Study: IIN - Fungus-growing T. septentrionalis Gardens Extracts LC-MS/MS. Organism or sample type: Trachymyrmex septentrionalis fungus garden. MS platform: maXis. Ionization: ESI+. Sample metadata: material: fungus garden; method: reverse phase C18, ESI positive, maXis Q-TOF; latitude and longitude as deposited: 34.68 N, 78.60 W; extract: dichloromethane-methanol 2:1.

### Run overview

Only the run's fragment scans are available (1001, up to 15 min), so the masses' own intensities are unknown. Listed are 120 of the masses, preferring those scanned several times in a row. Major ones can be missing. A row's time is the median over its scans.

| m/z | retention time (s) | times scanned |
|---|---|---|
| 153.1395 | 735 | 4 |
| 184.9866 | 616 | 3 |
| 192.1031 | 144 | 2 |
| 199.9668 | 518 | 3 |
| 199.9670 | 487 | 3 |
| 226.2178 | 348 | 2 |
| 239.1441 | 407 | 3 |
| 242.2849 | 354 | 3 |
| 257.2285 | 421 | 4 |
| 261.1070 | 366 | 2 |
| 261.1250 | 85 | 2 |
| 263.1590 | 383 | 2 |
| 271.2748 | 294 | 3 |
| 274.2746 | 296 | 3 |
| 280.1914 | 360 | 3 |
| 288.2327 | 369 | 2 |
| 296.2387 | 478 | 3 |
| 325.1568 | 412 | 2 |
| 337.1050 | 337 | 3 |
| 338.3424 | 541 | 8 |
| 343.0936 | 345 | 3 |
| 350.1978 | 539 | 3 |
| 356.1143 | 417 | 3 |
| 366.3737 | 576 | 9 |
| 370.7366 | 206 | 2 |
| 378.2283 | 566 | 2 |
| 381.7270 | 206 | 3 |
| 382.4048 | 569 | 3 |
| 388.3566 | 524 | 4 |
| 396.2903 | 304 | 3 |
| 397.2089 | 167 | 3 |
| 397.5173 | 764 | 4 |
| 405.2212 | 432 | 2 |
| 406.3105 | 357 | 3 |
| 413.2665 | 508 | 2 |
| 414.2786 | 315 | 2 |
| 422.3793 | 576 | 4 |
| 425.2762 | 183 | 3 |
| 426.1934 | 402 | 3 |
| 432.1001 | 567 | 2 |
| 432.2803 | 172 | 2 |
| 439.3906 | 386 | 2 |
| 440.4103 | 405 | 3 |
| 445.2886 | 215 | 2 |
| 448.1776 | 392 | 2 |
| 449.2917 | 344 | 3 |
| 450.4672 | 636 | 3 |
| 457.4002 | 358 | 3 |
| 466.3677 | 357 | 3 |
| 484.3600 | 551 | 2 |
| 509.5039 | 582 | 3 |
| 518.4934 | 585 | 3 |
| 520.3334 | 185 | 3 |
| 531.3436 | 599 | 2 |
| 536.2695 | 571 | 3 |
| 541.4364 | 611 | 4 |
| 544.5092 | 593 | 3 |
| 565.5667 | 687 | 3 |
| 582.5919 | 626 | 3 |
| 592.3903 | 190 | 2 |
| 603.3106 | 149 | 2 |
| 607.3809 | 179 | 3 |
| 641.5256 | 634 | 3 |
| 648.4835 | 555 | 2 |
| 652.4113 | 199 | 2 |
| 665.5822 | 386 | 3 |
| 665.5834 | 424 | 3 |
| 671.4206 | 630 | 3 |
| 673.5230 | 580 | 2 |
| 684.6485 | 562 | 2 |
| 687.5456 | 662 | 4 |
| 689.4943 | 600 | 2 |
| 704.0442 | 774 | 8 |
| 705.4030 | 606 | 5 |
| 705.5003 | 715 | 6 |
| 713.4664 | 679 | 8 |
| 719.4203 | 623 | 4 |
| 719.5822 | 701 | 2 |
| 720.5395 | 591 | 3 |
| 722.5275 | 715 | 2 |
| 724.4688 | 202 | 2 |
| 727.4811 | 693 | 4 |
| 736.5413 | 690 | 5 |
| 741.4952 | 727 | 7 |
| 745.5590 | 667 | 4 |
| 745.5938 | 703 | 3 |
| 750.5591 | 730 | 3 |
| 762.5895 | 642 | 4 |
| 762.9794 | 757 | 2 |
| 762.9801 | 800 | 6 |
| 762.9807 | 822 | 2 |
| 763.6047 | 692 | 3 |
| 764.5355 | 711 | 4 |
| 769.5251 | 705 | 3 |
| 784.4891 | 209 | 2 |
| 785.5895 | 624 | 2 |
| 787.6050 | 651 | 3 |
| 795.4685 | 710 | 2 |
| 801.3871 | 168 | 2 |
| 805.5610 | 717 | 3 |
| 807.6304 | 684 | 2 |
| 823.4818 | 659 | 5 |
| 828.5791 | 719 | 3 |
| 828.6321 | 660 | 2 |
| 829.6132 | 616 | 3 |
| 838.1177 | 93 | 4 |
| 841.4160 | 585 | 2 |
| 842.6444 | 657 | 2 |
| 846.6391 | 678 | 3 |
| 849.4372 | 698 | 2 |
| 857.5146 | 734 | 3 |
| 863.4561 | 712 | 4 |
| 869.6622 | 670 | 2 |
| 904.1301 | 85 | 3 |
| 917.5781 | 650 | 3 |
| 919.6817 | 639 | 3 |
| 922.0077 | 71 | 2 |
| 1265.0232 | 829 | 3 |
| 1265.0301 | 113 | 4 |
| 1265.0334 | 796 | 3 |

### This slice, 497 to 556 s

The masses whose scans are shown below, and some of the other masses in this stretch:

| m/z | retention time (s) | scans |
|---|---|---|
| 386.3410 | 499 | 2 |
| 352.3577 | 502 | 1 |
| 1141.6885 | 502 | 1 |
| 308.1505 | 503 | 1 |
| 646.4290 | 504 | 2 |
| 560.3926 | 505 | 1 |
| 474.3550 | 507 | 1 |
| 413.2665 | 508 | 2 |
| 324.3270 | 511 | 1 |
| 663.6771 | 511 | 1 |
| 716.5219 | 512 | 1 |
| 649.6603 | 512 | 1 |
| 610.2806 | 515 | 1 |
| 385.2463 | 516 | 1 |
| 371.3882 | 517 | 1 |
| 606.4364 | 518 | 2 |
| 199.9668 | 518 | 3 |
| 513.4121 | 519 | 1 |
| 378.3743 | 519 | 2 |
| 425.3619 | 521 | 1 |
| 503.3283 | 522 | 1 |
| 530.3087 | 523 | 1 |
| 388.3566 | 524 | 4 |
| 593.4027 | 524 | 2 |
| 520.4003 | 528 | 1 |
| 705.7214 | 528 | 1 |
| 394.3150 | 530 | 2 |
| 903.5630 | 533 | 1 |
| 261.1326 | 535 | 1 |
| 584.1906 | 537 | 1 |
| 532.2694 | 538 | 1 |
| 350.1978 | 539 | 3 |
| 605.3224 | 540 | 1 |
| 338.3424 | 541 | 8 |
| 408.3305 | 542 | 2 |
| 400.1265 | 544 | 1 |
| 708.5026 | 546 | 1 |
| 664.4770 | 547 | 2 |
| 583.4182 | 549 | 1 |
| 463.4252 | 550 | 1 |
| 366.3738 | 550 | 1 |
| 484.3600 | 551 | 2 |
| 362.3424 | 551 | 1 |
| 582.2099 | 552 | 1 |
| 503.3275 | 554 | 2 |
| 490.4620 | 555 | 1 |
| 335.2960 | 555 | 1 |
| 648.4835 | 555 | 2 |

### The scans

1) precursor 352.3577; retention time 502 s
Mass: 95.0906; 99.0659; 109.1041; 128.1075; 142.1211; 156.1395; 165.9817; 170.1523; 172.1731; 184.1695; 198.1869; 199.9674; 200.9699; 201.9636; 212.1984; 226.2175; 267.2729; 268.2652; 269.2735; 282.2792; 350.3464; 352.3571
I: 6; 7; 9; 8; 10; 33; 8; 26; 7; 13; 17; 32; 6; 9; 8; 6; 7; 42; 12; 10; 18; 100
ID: Tentative composition C23H46NO+. This scan alone may not settle the call.

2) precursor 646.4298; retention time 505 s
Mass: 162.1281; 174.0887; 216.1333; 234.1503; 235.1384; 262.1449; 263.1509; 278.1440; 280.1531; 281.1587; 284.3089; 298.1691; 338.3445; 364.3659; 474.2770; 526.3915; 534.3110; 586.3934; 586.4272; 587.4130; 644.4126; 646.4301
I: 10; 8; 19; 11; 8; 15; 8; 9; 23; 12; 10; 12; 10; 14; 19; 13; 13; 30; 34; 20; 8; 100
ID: Tentative composition C35H61NNaO8+. This scan alone may not settle the call. Confidence 0.74.
Fragment ions: 162.1281 C11H16N+; 174.0887 C9H13NNaO+; 234.1503 C14H20NO2+; 262.1449 C15H20NO3+; 281.1587 C12H25O7+; 526.3915 C33H52NO4+; 646.4301 C35H61NNaO8+ (precursor)

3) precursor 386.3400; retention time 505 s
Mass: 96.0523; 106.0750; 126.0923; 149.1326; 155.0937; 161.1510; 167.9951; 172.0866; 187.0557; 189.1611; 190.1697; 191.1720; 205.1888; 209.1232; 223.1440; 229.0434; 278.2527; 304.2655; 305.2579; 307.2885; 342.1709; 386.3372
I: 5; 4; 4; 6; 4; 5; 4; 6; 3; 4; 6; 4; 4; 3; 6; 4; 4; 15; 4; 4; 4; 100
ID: By mass alone: 149.1326 C11H17+, 126.0923 C7H12NO+.

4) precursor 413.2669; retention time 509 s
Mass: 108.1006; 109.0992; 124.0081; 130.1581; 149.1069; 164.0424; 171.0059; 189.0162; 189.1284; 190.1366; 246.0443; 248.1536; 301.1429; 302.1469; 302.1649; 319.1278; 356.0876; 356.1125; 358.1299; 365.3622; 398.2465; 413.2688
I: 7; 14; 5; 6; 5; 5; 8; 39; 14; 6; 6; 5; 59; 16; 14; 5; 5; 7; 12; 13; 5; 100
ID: Tentatively Dioctyl Phthalate, CCCCCCCCOC(=O)c1ccccc1C(=O)OCCCCCCCC or a related isomer (C24H38O4, [M+Na]+). Confidence 0.52.
Structure candidates for C24H38O4 [M+Na]+, most likely first: Dioctyl Phthalate, CCCCCCCCOC(=O)c1ccccc1C(=O)OCCCCCCCC 0.32; Diisooctyl phthalate, CC(C)CCCCCOC(=O)c1ccccc1C(=O)OCCCCCC(C)C 0.11; CCCCCCC(C)OC(=O)c1ccccc1C(=O)OC(C)CCCCCC 0.06; 2-O-(2-ethylhexyl) 1-O-octyl benzene-1,2-dicarboxylate, CCCCCCCCOC(=O)c1ccccc1C(=O)OCC(CC)CCCC 0.03; other 0.48
Fragment ions: 189.0162 C8H6NaO4+; 189.1284 C13H17O+; 301.1429 C16H22NaO4+ loss of C8H16; 413.2688 C24H38NaO4+ (precursor)

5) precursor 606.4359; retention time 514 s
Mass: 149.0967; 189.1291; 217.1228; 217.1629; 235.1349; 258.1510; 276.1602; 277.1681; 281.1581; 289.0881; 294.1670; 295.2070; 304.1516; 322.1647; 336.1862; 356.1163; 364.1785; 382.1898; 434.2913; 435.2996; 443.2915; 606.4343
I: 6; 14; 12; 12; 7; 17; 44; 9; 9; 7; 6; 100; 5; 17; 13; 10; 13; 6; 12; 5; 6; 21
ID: Tentative formulas, best first: C32H64NO7S+ 0.24.

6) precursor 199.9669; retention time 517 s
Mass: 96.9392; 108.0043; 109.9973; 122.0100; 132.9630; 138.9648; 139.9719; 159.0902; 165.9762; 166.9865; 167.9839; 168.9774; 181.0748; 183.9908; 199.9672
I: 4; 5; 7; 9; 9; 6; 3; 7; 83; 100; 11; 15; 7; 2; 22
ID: Tentative composition C7H6NS3+. This scan alone may not settle the call.

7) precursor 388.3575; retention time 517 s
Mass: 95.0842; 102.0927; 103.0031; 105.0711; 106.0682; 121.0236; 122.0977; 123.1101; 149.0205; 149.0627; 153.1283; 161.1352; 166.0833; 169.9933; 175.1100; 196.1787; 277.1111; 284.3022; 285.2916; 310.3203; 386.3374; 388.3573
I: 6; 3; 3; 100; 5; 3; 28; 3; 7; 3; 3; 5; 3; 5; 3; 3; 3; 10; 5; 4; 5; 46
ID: Likely formula C26H45NO ([M+H]+, ion C26H46NO+). Confidence 0.83.
Fragment ions: 95.0842 C7H11+; 105.0711 C8H9+; 122.0977 C8H12N+; 388.3573 C26H46NO+ (precursor)

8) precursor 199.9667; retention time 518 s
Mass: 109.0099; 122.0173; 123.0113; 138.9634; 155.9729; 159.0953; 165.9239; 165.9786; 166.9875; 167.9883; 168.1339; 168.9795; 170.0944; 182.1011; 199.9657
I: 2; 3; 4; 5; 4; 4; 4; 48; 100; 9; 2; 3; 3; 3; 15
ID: Tentative composition C7H6NS3+. This scan alone may not settle the call.

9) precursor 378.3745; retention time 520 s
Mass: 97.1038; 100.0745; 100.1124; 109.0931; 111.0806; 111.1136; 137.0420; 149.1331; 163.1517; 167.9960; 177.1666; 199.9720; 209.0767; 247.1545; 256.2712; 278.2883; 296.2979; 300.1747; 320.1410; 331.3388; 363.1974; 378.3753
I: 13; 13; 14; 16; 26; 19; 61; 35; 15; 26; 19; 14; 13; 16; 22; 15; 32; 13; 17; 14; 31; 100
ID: Tentative composition C25H48NO+. This scan alone may not settle the call. Much of the strong signal is not assigned to this ion.

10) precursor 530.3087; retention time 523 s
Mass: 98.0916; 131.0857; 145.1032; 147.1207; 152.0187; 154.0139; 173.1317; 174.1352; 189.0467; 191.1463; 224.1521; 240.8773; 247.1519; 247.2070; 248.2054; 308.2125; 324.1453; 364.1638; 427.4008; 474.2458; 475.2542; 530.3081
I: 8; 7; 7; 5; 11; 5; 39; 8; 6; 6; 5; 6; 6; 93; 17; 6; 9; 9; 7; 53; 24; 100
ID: Losses from the precursor: C4H8 to 474.2458. By mass alone: 154.0139 C6H4NO4+, 131.0857 C10H11+.

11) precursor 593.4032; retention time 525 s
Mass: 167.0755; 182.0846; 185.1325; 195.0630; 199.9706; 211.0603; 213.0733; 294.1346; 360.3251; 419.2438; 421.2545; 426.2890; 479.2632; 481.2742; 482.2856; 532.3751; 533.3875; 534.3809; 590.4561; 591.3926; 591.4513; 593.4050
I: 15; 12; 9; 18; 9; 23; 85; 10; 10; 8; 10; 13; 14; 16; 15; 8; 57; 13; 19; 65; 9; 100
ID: Tentative composition C32H58NaO8+. This scan alone may not settle the call. Confidence 0.72.
Structure candidates for C32H58O8 [M+Na]+, most likely first: tris(2-ethylhexyl) 2-acetyloxypropane-1,2,3-tricarboxylate, CCCCC(CC)COC(=O)CC(CC(=O)OCC(CC)CCCC)(OC(C)=O)C(=O)OCC(CC)CCCC 0.27; other 0.73
Fragment ions: 185.1325 C14H17+; 195.0630 C8H12NaO4+; 211.0603 C10H11O5+; 213.0733 C8H14NaO5+; 421.2545 C22H38NaO6+ loss of C10H20O2; 479.2632 C24H40NaO8+ loss of C8H18; 481.2742 C24H42NaO8+ loss of C8H16; 533.3875 C32H53O6+; 593.4050 C32H58NaO8+ (precursor)

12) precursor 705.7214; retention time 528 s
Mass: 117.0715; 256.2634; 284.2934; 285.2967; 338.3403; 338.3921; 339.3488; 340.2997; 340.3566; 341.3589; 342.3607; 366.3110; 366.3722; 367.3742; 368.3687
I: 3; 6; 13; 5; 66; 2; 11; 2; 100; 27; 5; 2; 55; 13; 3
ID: Tentative composition C46H93N2O2+. Confidence 0.82.
Structure candidates, most likely first: CCCCCCCCCCCCCCCCCCCCCC(=O)NC(C)[N+](C)(C)C(=O)CCCCCCCCCCCCCCCCCCC as [M]+ (in silico) 0.12; N-[1-(docosanoylamino)ethyl]docosanamide, CCCCCCCCCCCCCCCCCCCCCC(=O)NC(C)NC(=O)CCCCCCCCCCCCCCCCCCCCC as [M+H]+ 0.10; other 0.78
Fragment ions: 256.2634 C16H34NO+; 284.2934 C18H38NO+; 338.3403 C22H44NO+; 340.3566 C22H46NO+; 366.3722 C24H48NO+

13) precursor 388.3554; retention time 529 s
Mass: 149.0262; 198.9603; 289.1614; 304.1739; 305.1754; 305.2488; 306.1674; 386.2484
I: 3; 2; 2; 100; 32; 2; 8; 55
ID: Tentative composition C26H46NO+. This scan alone may not settle the call. Much of the strong signal is not assigned to this ion.

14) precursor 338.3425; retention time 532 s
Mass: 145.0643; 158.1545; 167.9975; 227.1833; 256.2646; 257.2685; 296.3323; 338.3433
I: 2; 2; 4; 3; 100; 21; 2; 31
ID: Likely formula C22H43NO ([M+H]+, ion C22H44NO+). This scan alone may not settle the call. Confidence 0.87.
Structure candidates for C22H43NO [M+H]+, most likely first: N-cyclohexylhexadecanamide, CCCCCCCCCCCCCCCC(=O)NC1CCCCC1 0.31; other 0.69
Fragment ions: 256.2646 C16H34NO+ loss of C6H10; 338.3433 C22H44NO+ (precursor)

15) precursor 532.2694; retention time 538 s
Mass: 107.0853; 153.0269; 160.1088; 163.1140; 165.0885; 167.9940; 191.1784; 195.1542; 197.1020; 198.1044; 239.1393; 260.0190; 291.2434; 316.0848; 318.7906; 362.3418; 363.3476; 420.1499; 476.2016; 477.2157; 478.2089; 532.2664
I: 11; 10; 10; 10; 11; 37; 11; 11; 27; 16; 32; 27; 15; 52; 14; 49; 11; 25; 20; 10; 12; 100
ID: By mass alone: 107.0853 C8H11+.

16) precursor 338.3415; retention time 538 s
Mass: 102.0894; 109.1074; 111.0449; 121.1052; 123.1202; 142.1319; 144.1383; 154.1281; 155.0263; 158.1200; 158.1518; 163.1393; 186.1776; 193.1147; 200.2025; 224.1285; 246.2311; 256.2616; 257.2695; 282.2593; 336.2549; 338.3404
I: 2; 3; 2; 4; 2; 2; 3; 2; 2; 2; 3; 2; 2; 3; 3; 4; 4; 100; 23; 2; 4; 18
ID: Likely formula C22H43NO ([M+H]+, ion C22H44NO+). Confidence 0.89.
Structure candidates for C22H43NO [M+H]+, most likely first: N-cyclohexylhexadecanamide, CCCCCCCCCCCCCCCC(=O)NC1CCCCC1 0.34; other 0.66
Fragment ions: 256.2616 C16H34NO+ loss of C6H10; 338.3404 C22H44NO+ (precursor)

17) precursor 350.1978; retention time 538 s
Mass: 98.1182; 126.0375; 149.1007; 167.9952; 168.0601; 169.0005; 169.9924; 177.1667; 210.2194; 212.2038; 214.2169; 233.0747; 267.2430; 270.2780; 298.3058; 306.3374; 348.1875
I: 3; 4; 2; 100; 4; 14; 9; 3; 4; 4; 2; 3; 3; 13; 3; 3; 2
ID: Tentative composition C20H32NS2+. This scan alone may not settle the call.

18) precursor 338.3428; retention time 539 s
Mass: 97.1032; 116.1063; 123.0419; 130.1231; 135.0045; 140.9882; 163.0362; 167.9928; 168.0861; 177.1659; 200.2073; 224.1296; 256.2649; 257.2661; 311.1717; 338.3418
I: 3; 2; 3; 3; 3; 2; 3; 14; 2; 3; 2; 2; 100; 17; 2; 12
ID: Likely formula C22H43NO ([M+H]+, ion C22H44NO+). This scan alone may not settle the call. Confidence 0.87.
Structure candidates for C22H43NO [M+H]+, most likely first: N-cyclohexylhexadecanamide, CCCCCCCCCCCCCCCC(=O)NC1CCCCC1 0.31; other 0.69
Fragment ions: 256.2649 C16H34NO+ loss of C6H10; 338.3418 C22H44NO+ (precursor)

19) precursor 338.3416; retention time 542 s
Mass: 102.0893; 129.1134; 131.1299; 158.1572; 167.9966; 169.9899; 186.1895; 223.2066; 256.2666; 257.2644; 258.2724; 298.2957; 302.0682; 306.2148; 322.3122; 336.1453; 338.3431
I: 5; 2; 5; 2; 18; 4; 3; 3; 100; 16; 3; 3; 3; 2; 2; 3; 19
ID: Composition C22H44NO+; not identified further. This scan alone may not settle the call. Much of the strong signal is not assigned to this ion.

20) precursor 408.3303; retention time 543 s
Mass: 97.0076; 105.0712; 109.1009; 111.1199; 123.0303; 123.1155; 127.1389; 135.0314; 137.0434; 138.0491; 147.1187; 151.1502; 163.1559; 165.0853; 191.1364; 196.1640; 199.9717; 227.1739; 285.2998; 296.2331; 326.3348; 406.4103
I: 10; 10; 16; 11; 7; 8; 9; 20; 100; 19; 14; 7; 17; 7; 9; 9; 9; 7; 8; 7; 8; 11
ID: By mass alone: 163.1559 C6H19N4O+, 109.1009 C8H13+.

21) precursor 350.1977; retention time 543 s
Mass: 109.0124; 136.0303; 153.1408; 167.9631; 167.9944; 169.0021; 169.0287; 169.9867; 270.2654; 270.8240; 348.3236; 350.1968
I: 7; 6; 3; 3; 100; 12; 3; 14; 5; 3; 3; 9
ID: Likely formula C20H31NS2 ([M+H]+, ion C20H32NS2+). Confidence 0.80. Class: Benzothiazoles. This scan alone may not settle the call.
Structure candidates for C20H31NS2 [M+H]+, most likely first: CCCCCCCCCCCCCSc1nc2ccccc2s1 (in silico) 0.12; other 0.88
Fragment ions: 167.9944 C7H6NS2+ loss of C13H26; 350.1968 C20H32NS2+ (precursor)

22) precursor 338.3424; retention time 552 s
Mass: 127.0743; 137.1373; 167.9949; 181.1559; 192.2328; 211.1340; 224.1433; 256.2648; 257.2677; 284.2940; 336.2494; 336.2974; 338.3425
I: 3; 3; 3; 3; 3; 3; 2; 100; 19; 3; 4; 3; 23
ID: Tentatively N-cyclohexylhexadecanamide, CCCCCCCCCCCCCCCC(=O)NC1CCCCC1 or a related isomer (C22H43NO, [M+H]+). This scan alone may not settle the call. Confidence 0.67.
Fragment ions: 256.2648 C16H34NO+ loss of C6H10; 338.3425 C22H44NO+ (precursor)

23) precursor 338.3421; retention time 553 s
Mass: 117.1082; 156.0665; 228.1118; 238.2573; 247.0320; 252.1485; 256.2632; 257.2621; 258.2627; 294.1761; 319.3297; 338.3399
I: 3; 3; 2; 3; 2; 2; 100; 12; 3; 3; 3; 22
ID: Likely N-cyclohexylhexadecanamide, CCCCCCCCCCCCCCCC(=O)NC1CCCCC1 or a close isomer (C22H43NO, [M+H]+). Confidence 0.70. Class: Fatty Acyls. This scan alone may not settle the call.
Fragment ions: 256.2632 C16H34NO+ loss of C6H10; 338.3399 C22H44NO+ (precursor)

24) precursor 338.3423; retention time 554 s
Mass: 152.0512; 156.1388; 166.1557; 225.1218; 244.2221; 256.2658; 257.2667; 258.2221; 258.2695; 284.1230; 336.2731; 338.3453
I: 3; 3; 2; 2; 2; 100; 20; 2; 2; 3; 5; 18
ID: Tentative composition C22H44NO+. This scan alone may not settle the call.

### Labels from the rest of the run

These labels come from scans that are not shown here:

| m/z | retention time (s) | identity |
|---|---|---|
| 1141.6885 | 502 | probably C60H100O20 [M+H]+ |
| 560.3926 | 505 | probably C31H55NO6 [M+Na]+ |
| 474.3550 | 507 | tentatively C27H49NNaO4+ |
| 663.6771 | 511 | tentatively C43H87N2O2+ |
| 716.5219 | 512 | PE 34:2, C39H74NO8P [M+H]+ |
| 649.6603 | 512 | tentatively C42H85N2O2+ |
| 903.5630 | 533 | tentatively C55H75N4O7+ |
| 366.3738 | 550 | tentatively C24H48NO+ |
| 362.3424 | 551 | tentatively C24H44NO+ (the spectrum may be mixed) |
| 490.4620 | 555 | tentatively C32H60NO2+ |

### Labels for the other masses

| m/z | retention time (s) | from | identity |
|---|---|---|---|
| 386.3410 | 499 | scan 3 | not assigned |
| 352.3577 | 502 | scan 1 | tentatively C23H46NO+ |
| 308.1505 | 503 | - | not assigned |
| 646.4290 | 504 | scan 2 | tentatively C35H61NNaO8+ |
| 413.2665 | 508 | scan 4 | tentatively Dioctyl Phthalate or an isomer, C24H38O4 [M+Na]+, usually a lab contaminant |
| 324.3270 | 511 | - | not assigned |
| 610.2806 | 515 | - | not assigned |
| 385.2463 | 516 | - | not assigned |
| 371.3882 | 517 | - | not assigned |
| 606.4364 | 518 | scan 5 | not assigned |
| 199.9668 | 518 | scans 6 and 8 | tentatively C7H6NS3+ |
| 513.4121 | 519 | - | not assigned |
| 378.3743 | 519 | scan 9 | tentatively C25H48NO+ (the spectrum may be mixed) |
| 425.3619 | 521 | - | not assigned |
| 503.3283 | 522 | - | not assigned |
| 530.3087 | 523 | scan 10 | not assigned |
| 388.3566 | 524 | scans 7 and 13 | probably C26H45NO [M+H]+ |
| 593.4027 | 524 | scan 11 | tentatively C32H58NaO8+ |
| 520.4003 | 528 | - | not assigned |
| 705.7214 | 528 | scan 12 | tentatively C46H93N2O2+ |
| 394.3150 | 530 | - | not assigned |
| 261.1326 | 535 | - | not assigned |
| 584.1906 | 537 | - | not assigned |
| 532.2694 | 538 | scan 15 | not assigned |
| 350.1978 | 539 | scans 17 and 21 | probably C20H31NS2 [M+H]+ |
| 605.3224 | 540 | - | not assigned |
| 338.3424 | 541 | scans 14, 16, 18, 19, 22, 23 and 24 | likely N-cyclohexylhexadecanamide or an isomer, C22H43NO [M+H]+, usually a lab contaminant |
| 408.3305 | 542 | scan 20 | not assigned |
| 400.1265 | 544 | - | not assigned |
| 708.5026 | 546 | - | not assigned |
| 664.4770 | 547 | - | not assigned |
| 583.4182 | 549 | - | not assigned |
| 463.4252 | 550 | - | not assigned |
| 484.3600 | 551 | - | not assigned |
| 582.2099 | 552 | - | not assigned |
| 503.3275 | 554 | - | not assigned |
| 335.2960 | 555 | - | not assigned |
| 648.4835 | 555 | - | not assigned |